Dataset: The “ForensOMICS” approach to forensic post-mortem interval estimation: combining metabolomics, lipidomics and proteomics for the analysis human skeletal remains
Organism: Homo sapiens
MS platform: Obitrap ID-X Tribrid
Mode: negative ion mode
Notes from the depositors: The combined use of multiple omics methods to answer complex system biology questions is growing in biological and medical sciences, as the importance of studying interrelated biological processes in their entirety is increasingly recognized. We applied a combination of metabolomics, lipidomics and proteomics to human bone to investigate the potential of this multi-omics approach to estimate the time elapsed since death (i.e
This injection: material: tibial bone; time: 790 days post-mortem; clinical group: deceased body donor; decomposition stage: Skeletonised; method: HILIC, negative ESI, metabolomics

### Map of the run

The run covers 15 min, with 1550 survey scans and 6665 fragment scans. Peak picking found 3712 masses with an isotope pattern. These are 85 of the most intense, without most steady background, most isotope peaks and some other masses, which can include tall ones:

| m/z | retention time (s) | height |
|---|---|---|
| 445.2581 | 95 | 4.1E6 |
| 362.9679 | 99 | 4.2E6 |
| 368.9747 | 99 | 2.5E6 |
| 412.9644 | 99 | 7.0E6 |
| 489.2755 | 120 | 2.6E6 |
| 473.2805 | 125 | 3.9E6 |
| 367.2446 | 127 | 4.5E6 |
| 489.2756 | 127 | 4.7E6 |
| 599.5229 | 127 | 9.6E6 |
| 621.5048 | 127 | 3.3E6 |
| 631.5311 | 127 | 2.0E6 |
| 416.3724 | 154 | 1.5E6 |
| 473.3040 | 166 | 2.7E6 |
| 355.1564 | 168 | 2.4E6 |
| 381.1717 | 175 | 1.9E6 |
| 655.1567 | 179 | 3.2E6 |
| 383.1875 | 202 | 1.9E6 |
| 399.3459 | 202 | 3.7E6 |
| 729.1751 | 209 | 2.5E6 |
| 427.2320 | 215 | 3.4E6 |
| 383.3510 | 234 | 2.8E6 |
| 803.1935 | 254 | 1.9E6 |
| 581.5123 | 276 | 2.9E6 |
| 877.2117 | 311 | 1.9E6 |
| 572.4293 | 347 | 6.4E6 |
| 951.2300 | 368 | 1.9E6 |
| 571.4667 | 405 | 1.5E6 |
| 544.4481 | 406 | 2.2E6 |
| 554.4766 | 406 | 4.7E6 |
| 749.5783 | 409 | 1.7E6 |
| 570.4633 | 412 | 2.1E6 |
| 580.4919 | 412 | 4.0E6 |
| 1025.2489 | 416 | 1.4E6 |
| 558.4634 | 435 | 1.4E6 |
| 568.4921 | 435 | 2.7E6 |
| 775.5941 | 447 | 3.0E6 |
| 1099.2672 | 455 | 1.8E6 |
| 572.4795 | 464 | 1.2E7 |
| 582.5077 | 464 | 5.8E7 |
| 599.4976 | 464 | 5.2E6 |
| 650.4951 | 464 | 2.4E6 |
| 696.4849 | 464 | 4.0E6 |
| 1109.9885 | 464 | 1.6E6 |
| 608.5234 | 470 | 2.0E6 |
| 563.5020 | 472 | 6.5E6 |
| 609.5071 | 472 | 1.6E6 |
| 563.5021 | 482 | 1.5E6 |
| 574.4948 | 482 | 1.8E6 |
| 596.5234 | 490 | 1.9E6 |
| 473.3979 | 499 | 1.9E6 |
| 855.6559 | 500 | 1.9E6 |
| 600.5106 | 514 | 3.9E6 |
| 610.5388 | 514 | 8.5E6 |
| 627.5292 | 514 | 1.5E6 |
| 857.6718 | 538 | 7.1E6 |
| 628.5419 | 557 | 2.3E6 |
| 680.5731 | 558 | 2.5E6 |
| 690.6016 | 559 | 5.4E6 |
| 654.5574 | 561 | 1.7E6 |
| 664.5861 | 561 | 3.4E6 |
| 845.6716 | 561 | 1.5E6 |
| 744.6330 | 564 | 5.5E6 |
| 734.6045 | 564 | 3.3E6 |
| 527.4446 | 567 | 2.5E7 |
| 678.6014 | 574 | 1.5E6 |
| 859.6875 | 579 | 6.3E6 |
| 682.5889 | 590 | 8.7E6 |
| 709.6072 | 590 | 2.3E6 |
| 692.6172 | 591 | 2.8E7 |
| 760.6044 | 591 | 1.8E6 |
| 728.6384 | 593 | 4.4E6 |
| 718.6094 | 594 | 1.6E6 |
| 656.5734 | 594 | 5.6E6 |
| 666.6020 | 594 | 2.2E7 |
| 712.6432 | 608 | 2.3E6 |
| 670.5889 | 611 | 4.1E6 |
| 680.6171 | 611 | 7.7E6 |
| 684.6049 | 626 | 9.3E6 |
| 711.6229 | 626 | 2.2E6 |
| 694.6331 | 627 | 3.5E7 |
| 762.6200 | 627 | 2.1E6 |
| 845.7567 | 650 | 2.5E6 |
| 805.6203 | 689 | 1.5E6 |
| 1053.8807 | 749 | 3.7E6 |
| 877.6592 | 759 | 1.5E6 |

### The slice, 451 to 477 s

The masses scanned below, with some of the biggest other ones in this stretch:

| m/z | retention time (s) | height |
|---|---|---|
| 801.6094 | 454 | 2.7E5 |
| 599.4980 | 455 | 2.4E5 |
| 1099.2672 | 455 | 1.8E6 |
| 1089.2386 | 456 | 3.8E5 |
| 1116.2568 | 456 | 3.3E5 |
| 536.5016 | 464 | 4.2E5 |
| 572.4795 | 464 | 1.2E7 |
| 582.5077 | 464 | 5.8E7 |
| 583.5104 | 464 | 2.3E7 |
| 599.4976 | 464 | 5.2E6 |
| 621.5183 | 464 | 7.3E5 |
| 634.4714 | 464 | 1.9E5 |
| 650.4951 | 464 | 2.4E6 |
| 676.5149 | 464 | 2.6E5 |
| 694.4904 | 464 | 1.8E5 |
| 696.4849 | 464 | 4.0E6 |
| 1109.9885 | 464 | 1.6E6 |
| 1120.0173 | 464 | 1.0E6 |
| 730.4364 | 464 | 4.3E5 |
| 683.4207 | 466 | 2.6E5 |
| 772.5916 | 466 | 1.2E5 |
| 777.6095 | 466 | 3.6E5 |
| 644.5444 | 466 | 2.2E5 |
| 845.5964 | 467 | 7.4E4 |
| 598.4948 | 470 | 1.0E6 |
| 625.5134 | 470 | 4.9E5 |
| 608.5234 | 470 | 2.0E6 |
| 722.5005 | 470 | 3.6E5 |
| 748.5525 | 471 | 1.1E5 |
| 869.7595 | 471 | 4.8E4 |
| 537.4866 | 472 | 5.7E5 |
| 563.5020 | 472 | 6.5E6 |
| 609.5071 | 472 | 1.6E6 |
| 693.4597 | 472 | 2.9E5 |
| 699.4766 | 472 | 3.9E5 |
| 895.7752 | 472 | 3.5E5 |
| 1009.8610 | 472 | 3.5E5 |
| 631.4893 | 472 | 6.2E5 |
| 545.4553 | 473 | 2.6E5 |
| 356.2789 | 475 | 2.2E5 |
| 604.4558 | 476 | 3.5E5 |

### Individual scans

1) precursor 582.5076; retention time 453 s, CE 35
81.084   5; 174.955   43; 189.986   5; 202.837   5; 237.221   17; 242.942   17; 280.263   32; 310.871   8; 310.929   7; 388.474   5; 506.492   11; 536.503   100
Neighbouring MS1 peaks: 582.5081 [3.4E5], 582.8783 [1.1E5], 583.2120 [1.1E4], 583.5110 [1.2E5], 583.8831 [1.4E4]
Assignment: Ion formula C35H68NO5-; adduct and structure open. Estimated probability 1.00. Class: Sphingolipids.
Annotated peaks:
536.503 = C34H66NO3- loss of CH2O2
506.492 = C33H64NO2- loss of C2H4O3
280.263 = C18H34NO-
237.221 = C16H29O-

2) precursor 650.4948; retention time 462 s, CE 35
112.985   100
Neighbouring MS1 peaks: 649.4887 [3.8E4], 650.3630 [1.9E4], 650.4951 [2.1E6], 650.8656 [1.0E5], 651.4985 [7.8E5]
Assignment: Comes out with scan 1, and together they fit one molecule, C34H67NO3, as [M+HCOO]- there and [M+HCOO+HCOONa]- here. Going by this scan only: A weak lead: Cer 34:1;O2, C34H67NO3, [M+CF3COO]-. This ion alone may not settle the call. Estimated probability 0.56.
Annotated peaks:
112.985 = C2F3O2-

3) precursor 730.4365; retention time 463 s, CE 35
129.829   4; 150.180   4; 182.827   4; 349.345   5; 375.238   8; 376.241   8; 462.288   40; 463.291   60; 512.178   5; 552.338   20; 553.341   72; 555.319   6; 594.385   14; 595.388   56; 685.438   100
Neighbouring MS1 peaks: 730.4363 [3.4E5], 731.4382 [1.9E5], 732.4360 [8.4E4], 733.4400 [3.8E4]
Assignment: Ranked ion formulas (unconfirmed): C37H64NO13-, score 0.22. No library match.

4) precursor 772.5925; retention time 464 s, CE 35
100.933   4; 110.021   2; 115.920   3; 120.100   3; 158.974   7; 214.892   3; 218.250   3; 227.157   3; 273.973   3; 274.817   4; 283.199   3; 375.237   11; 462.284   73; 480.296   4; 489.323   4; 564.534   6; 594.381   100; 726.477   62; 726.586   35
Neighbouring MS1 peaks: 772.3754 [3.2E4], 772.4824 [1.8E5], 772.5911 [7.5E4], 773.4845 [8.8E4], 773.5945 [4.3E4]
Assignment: Ion formula C43H82NO10-; adduct and structure open. Much of the strong signal is not assigned to this ion. The spectrum may be mixed.

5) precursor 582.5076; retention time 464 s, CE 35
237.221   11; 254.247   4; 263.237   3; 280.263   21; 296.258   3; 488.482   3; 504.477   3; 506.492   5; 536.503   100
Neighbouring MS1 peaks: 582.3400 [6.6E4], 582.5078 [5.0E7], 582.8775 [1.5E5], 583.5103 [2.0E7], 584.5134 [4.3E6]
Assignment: Elutes with scan 2, and the two masses fit one molecule, C34H67NO3, as [M+CF3COO]- there and [M+HCOO]- here. That would make the ion C35H68NO5-.
Annotated peaks:
536.503 = C34H66NO3- loss of CH2O2
506.492 = C33H64NO2- loss of C2H4O3
280.263 = C18H34NO-
254.247 = C16H32NO-
237.221 = C16H29O-

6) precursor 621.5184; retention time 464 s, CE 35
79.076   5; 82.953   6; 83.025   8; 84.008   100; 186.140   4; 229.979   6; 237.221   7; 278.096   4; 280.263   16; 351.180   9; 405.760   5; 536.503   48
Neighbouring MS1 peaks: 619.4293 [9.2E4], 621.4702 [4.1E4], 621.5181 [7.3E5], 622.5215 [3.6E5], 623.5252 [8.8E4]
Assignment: Ranked ion formulas (unconfirmed): C37H69N2O5-, score 0.44. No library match.

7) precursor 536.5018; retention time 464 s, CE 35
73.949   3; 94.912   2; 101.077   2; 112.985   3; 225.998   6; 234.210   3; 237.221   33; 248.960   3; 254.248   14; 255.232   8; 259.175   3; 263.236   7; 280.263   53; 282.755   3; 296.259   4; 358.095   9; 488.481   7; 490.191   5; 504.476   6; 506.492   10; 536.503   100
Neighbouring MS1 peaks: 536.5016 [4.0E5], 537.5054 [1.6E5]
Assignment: Comes out with scan 2, and the two masses fit one molecule, C34H67NO3, as [M+CF3COO]- there and [M-H]- here. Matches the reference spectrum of Cer 34:1;O2: C34H67NO3, ion [M-H]-.
Annotated peaks:
536.503 = C34H66NO3- precursor
506.492 = C33H64NO2- loss of CH2O
504.476 = C33H62NO2- loss of CH4O
488.481 = C33H62NO- loss of CH4O2
296.259 = C18H34NO2-
280.263 = C18H34NO-
263.236 = C18H31O-
255.232 = C16H31O2-
254.248 = C16H32NO-
237.221 = C16H29O-

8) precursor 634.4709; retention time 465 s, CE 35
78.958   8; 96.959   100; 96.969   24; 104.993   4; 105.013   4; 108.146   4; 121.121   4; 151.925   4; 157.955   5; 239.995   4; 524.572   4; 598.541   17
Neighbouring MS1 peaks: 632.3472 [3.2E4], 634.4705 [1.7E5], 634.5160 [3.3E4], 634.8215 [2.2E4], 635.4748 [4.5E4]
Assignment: Ranked ion formulas (unconfirmed): C34H70NO5P2-, score 0.19. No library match.

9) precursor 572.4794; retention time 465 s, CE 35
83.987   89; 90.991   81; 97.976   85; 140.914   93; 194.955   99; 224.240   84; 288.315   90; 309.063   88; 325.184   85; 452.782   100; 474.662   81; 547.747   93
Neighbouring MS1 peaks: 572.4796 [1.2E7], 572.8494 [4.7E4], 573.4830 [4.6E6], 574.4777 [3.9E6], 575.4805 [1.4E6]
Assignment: Appears at about the same time as scan 7, and the two masses fit one molecule, C34H67NO3, as [M-H]- there and [M+Cl]- here. The ion is then C34H67ClNO3-.

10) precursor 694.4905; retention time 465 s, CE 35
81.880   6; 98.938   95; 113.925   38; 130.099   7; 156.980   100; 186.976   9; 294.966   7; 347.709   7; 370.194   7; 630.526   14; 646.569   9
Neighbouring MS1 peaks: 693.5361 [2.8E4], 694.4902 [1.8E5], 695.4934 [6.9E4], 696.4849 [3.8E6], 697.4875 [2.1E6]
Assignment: Ion formula probably C37H67F3NO7-. This ion alone may not settle the call. Much of the strong signal is not assigned to this ion.

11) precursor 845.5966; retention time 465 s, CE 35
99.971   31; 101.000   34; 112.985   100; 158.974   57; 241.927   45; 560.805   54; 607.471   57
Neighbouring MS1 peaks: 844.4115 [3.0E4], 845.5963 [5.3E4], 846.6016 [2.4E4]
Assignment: Ion formula probably C43H87N2NaO10P-. This ion alone may not settle the call. Estimated probability 0.60.
Annotated peaks:
112.985 = C2H2NaO4-

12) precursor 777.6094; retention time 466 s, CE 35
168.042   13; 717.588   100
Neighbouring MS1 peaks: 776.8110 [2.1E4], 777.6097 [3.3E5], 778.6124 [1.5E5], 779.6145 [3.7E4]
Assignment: Ion formula probably C42H86N2O8P-. Estimated probability 0.77.
Annotated peaks:
717.588 = C40H82N2O6P- loss of C2H4O2
168.042 = C4H11NO4P-

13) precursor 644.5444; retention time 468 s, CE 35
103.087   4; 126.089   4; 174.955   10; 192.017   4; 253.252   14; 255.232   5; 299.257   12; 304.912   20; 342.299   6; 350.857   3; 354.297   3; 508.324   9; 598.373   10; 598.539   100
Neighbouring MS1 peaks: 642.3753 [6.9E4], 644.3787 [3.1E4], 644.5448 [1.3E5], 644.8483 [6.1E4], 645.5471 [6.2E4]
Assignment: Ion formula C37H74NO7-; adduct and structure open. Estimated probability 0.99. Class: Sphingolipids.
Annotated peaks:
598.539 = C36H72NO5- loss of CH2O2
342.299 = C20H40NO3-
299.257 = C18H35O3-
255.232 = C16H31O2-
253.252 = C17H33O-

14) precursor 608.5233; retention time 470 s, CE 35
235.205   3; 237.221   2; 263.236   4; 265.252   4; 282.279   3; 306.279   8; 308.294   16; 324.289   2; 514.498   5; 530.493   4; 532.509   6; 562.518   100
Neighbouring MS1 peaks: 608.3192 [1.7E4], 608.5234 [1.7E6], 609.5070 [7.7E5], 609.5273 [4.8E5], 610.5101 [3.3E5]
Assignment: Ion formula C37H70NO5-; adduct and structure open. Estimated probability 1.00.
Annotated peaks:
562.518 = C36H68NO3- loss of CH2O2
532.509 = C35H66NO2- loss of C2H4O3
514.498 = C35H64NO- loss of C2H6O4
308.294 = C20H38NO-
306.279 = C20H36NO-

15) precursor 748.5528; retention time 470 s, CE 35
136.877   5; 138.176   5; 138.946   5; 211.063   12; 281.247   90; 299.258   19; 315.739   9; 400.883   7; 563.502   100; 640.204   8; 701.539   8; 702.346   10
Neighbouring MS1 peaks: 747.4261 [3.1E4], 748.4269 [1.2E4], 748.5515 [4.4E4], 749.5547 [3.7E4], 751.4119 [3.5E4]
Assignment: Ranked ion formulas (unconfirmed): C40H79NO9P-, score 0.18. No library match.

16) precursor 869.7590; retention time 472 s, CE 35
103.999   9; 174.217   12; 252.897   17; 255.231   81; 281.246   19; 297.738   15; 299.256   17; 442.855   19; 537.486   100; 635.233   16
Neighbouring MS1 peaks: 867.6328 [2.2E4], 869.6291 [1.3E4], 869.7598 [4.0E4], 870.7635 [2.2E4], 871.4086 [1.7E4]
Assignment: Ion formula probably C56H101O6-.
Annotated peaks:
537.486 = C34H65O4-
299.256 = C18H35O3-
281.246 = C18H33O2-
255.231 = C16H31O2-

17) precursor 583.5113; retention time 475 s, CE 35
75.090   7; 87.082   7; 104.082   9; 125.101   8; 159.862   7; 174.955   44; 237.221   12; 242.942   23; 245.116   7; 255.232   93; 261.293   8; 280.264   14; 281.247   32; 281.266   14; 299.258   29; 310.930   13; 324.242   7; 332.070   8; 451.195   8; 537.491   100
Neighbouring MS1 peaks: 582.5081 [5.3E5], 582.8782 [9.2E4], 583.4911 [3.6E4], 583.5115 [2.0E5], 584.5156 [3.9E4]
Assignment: A weak lead: Cer 34:1;O2, C34H67NO3, [M+HCOO]-. The selected precursor is its M+1 isotope peak. Estimated probability 0.62.

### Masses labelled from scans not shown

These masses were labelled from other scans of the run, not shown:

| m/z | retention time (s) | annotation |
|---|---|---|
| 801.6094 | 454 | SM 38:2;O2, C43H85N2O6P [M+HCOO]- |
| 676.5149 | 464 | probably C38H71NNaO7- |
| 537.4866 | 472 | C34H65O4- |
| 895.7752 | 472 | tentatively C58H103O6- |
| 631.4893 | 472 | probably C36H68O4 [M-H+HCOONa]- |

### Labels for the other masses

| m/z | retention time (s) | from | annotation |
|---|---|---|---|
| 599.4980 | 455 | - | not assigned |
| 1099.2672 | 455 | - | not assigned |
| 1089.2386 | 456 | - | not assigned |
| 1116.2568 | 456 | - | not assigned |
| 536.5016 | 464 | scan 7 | putatively Cer 34:1;O2, C34H67NO3 [M-H]- |
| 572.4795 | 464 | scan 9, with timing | probably [M+Cl]- of the molecule that gives 536.5016 (putatively Cer 34:1;O2) |
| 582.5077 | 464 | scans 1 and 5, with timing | probably [M+HCOO]- of the molecule that gives 536.5016 (putatively Cer 34:1;O2) |
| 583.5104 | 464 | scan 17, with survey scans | probably an isotope peak of 582.5077 |
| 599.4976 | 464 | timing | probably [M+NO3]- of the molecule that gives 536.5016 (putatively Cer 34:1;O2) |
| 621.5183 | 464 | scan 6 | not assigned |
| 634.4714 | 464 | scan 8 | not assigned |
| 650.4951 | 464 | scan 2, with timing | probably [M+CF3COO]- of the molecule that gives 536.5016 (putatively Cer 34:1;O2) |
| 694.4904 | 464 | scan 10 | tentatively C37H67F3NO7- (the spectrum may be mixed) |
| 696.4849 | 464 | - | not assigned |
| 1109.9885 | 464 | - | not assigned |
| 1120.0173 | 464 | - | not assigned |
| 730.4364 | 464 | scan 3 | not assigned |
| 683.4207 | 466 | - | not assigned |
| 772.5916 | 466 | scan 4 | probably C43H82NO10- (the spectrum may be mixed) |
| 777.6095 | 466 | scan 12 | tentatively C42H86N2O8P- |
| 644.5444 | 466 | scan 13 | C37H74NO7- |
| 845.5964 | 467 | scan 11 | tentatively C43H87N2NaO10P- |
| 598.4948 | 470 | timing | probably [M+Cl]- of the molecule that gives 608.5234 (C36H69NO3) |
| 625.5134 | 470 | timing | probably [M+NO3]- of the molecule that gives 608.5234 (C36H69NO3) |
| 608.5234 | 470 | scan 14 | C37H70NO5-, which with 598.4948 and 625.5134 fits [M+HCOO]- of C36H69NO3 |
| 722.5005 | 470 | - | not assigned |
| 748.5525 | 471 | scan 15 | not assigned |
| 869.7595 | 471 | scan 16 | tentatively C56H101O6- |
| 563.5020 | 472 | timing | probably [M-H]- of the molecule that gives 631.4893 (C36H68O4) |
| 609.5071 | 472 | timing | probably [M+HCOO]- of the molecule that gives 631.4893 (C36H68O4) |
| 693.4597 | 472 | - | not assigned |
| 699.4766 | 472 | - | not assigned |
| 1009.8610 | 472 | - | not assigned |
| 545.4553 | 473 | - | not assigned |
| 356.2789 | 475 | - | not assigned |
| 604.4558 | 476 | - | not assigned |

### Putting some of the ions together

- At 464 s, 5 masses probably come from one molecule, putatively Cer 34:1;O2 (C34H67NO3): 536.5016 [M-H]-, 582.5077 [M+HCOO]-, 572.4795 [M+Cl]-, 599.4976 [M+NO3]- and 650.4951 [M+CF3COO]-.
- At 470 s, 3 masses probably come from one molecule, C36H69NO3: 608.5234 [M+HCOO]-, 598.4948 [M+Cl]- and 625.5134 [M+NO3]-.
- At 472 s, 3 masses probably come from one molecule, C36H68O4: 631.4893 [M-H+HCOONa]-, 563.5020 [M-H]- and 609.5071 [M+HCOO]-.